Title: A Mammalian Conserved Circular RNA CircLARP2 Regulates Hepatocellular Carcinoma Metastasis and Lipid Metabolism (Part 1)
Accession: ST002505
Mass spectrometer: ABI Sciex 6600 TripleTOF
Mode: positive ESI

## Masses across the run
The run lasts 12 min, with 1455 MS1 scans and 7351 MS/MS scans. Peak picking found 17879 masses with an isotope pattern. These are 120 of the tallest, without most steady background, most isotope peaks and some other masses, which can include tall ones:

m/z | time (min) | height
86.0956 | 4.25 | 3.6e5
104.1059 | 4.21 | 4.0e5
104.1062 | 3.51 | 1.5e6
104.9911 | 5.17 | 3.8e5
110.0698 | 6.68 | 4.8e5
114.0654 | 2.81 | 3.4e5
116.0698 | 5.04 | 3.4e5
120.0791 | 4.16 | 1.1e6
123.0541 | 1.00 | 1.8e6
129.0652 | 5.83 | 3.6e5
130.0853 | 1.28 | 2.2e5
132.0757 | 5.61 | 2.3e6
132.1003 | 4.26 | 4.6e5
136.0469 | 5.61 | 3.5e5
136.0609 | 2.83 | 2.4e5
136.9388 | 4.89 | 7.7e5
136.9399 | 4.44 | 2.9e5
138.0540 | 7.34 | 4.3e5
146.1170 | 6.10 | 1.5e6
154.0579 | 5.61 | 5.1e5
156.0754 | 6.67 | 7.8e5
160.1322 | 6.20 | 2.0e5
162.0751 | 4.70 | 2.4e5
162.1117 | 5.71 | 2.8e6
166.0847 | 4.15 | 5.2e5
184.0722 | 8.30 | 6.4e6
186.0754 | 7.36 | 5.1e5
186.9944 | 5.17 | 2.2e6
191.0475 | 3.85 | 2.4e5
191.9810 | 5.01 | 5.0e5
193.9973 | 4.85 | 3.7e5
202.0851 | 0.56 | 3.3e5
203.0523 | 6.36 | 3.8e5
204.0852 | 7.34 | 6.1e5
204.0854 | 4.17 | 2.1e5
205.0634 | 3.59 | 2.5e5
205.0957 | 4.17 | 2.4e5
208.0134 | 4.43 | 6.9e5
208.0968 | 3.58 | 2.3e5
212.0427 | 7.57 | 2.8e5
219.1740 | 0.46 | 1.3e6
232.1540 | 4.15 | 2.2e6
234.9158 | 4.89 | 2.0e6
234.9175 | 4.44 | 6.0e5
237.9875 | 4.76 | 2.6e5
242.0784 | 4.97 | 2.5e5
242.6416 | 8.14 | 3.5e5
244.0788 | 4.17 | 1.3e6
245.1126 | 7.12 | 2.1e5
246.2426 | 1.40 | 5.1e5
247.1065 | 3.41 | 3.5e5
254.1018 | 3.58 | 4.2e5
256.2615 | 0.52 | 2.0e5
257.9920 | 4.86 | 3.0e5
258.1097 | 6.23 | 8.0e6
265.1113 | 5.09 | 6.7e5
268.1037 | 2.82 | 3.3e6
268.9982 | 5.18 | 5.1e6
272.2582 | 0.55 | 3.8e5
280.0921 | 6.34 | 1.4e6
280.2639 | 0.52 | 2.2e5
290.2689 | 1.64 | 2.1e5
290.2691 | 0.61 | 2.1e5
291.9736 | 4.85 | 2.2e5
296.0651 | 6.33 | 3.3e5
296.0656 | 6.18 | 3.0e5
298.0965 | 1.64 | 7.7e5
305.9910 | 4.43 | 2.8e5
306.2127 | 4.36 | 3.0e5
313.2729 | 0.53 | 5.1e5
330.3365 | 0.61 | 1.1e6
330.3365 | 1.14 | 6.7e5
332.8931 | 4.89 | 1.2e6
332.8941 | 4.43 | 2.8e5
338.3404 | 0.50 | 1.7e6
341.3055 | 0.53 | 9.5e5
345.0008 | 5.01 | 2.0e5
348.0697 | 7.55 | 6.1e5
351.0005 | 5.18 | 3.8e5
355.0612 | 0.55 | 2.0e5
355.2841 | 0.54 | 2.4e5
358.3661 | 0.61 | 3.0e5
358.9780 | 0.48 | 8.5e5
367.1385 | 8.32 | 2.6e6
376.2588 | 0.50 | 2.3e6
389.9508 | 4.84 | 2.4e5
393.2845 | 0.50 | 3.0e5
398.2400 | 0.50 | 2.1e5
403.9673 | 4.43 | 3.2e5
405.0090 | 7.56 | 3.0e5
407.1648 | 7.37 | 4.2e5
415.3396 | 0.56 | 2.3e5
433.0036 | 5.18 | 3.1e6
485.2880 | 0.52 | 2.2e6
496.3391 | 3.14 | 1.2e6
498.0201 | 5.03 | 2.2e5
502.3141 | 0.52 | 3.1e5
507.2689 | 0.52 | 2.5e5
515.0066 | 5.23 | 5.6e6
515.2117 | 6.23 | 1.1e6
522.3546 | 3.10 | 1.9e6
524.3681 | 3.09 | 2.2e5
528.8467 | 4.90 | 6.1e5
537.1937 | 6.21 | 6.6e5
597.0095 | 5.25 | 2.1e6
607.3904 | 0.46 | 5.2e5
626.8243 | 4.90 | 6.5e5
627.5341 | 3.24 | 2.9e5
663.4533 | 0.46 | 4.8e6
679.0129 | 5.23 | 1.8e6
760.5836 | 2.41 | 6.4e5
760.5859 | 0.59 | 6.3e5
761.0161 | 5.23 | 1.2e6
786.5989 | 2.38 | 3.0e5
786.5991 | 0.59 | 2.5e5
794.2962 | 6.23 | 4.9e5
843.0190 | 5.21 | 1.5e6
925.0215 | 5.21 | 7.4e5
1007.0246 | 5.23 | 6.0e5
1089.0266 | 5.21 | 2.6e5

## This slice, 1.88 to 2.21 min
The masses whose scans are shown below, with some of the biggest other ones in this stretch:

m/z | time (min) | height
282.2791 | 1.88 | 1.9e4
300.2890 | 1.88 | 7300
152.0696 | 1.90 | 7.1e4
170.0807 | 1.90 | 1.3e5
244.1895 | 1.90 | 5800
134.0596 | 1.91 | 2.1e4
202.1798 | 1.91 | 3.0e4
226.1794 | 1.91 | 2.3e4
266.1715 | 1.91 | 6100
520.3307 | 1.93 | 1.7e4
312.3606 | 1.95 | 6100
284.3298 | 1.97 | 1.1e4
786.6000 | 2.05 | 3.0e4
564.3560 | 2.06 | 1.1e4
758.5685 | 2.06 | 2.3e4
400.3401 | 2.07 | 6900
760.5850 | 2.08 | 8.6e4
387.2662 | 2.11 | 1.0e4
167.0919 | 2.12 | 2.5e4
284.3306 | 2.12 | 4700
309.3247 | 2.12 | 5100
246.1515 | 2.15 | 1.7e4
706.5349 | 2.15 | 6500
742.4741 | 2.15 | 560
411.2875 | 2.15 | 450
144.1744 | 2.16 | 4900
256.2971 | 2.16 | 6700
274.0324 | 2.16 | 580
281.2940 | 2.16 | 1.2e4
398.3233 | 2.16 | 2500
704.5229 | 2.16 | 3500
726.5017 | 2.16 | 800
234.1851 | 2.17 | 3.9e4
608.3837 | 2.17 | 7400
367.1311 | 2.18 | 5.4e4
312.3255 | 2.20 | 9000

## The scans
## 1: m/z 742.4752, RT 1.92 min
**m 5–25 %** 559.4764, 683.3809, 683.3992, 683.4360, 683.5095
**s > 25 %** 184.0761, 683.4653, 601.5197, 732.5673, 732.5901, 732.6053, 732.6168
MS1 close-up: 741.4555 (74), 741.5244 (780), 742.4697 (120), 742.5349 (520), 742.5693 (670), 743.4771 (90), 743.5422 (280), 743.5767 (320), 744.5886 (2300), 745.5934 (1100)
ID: A weak lead: PC 30:1, C38H74NO8P, [M+K]+. This ion alone may not settle the call. (p = 0.60) The spectrum may be mixed.
Annotated peaks: 184.0761 C12H10NO+ | 683.3992 C35H65KO8P+ | 683.4360 C36H69KO7P+

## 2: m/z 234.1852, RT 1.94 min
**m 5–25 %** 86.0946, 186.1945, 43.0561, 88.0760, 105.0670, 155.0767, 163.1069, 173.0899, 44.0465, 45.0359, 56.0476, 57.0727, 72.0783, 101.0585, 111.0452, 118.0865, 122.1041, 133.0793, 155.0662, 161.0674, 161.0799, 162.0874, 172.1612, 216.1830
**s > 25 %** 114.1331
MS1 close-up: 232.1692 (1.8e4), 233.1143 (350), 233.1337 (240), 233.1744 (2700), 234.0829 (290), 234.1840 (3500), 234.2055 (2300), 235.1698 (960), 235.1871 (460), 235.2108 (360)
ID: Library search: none. No confident formula. Low-mass fragments fit 88.0760 C4H10NO+.

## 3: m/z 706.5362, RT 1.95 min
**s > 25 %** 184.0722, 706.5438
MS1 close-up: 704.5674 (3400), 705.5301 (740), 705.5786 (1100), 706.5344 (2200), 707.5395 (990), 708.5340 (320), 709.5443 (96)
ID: [M+H]+ of PC 30:0, C38H76NO8P (rule-based lipid annotation). Only the total of carbons and double bonds is known.
Annotated peaks: 184.0722 C5H15NO4P+ | 706.5438 C38H77NO8P+ precursor

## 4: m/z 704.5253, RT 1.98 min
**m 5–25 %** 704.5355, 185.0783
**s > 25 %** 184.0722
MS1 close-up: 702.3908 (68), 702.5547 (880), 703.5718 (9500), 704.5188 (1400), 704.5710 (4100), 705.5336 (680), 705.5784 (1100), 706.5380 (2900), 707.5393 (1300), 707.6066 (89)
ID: Comes out with scan 1, and the two masses fit one molecule, C38H74NO8P, as [M+K]+ there and [M+H]+ here. So this ion is probably C38H75NO8P+.
Annotated peaks: 184.0722 C5H15NO4P+

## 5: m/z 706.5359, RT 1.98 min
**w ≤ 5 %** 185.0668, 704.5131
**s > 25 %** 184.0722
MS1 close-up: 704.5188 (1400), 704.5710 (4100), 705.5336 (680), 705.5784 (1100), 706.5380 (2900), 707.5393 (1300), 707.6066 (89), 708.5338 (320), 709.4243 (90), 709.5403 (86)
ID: [M+H]+ of PC 30:0, C38H76NO8P. (p = 0.95).
Annotated peaks: 184.0722 C5H15NO4P+

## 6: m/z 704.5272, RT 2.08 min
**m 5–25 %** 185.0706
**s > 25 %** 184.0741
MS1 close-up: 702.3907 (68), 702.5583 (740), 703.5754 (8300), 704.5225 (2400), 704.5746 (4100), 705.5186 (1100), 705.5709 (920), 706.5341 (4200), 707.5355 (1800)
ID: Elutes with scan 1, and together they fit one molecule, C38H74NO8P, as [M+K]+ there and [M+H]+ here. The ion is then C38H75NO8P+.

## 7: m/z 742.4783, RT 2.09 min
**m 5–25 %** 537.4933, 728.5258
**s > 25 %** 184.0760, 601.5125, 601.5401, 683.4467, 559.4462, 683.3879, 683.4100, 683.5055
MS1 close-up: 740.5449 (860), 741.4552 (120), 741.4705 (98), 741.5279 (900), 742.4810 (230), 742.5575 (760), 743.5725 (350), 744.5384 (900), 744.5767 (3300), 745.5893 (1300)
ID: Tentative composition C38H74KNO8P+. This ion alone may not settle the call. The spectrum may be mixed.

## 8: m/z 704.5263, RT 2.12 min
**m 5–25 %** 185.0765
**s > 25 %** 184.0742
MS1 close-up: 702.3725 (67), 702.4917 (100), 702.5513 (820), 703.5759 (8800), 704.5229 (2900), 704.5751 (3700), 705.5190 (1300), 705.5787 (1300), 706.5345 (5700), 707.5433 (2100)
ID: This mass peaks at the same time as that of scan 1, and the two masses fit one molecule, C38H74NO8P, as [M+K]+ there and [M+H]+ here. The ion is then C38H75NO8P+.

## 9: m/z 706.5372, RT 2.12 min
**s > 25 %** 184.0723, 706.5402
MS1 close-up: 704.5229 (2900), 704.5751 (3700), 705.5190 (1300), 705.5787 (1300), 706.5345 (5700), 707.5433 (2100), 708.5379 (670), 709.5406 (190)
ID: Fragments are those of a phosphatidylcholine. Mass fits PC 30:0, C38H76NO8P, as [M+H]+.
Annotated peaks: 184.0723 C5H15NO4P+ | 706.5402 C38H77NO8P+ precursor

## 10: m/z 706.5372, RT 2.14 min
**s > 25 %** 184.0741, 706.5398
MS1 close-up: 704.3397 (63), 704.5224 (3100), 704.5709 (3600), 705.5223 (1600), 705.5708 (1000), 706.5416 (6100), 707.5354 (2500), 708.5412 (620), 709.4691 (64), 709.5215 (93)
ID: Lipid: PC 30:0 (C38H76NO8P, [M+H]+).

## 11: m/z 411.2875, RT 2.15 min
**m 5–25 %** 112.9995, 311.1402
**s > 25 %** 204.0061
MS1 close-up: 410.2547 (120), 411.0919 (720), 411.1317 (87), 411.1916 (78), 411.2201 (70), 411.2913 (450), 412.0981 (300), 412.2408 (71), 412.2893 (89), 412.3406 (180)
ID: Tentative composition C20H44O6P+. This scan alone may not settle the call. The spectrum may be mixed.

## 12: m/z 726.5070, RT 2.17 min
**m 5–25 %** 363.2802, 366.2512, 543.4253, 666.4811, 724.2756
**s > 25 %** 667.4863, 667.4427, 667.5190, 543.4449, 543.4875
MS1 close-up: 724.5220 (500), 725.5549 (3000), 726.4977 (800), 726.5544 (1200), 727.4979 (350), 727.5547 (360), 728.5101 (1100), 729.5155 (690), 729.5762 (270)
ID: This mass peaks at the same time as that of scan 1, and the two masses fit one molecule, C38H74NO8P, as [M+K]+ there and [M+Na]+ here. Likely the lipid PC 30:1 (C38H74NO8P, [M+Na]+). This ion alone may not settle the call. (p = 0.79).
Annotated peaks: 543.4449 C30H65NaO4P+ | 543.4875 C33H68O3P+ | 666.4811 C36H70NNaO6P+

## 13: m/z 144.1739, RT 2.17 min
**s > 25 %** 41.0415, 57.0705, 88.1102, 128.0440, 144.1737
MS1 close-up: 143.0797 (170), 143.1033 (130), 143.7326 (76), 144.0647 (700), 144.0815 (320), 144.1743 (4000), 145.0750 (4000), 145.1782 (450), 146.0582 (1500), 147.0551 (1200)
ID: Tentative composition C9H22N+.

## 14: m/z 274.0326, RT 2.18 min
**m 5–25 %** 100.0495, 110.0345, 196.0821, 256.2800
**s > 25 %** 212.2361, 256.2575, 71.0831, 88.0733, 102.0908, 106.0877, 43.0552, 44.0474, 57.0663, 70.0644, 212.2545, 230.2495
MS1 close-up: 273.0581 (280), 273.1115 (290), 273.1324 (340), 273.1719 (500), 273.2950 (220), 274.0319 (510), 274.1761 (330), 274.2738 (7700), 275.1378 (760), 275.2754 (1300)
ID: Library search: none. No confident formula. Low-mass fragments fit 70.0644 C4H8N+, 43.0552 C3H7+. Often a marker: 70.0644 (proline immonium); isomers are possible. The spectrum may be mixed.

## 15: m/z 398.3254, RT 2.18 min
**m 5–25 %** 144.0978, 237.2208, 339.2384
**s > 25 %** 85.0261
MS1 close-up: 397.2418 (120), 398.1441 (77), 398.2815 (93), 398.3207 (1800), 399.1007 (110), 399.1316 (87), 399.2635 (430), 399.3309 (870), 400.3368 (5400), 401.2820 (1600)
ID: Tentative composition C23H44NO4+. This scan alone may not settle the call. Some main peaks are unassigned, so the spectrum may be mixed.

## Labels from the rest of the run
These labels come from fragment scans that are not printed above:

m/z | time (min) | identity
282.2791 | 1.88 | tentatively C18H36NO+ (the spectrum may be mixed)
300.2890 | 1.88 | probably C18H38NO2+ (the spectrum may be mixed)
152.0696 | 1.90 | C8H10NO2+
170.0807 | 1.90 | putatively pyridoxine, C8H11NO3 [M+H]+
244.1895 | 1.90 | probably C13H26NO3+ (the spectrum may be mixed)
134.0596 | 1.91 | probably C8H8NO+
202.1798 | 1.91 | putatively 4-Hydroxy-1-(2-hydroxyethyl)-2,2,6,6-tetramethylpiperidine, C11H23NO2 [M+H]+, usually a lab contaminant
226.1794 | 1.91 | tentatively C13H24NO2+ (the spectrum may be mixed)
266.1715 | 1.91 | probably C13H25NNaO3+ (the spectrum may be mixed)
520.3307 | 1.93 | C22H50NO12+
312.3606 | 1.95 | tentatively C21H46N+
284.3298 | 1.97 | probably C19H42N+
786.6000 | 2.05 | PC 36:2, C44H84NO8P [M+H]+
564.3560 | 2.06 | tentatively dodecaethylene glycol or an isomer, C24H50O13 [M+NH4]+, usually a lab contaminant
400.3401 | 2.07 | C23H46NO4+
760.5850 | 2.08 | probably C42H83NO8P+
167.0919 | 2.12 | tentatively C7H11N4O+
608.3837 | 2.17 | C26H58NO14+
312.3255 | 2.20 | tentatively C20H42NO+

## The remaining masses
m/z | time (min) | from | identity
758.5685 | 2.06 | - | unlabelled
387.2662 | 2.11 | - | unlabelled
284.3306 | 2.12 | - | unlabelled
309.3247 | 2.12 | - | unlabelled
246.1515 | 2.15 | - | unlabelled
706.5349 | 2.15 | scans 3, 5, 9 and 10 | PC 30:0, C38H76NO8P [M+H]+
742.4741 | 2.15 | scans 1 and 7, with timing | probably [M+K]+ of the molecule that gives 726.5017 (likely PC 30:1)
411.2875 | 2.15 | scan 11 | tentatively C20H44O6P+ (the spectrum may be mixed)
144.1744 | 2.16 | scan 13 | tentatively C9H22N+
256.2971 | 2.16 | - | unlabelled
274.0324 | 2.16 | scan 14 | unlabelled
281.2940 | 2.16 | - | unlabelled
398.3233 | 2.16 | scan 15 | tentatively C23H44NO4+ (the spectrum may be mixed)
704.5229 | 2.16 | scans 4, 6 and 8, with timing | probably [M+H]+ of the molecule that gives 726.5017 (likely PC 30:1)
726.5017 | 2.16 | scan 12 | likely PC 30:1, C38H74NO8P [M+Na]+
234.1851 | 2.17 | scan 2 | unlabelled
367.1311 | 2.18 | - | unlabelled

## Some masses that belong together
- At 2.16 min, 3 masses probably come from one molecule, likely PC 30:1 (C38H74NO8P): 726.5017 [M+Na]+, 704.5229 [M+H]+ and 742.4741 [M+K]+.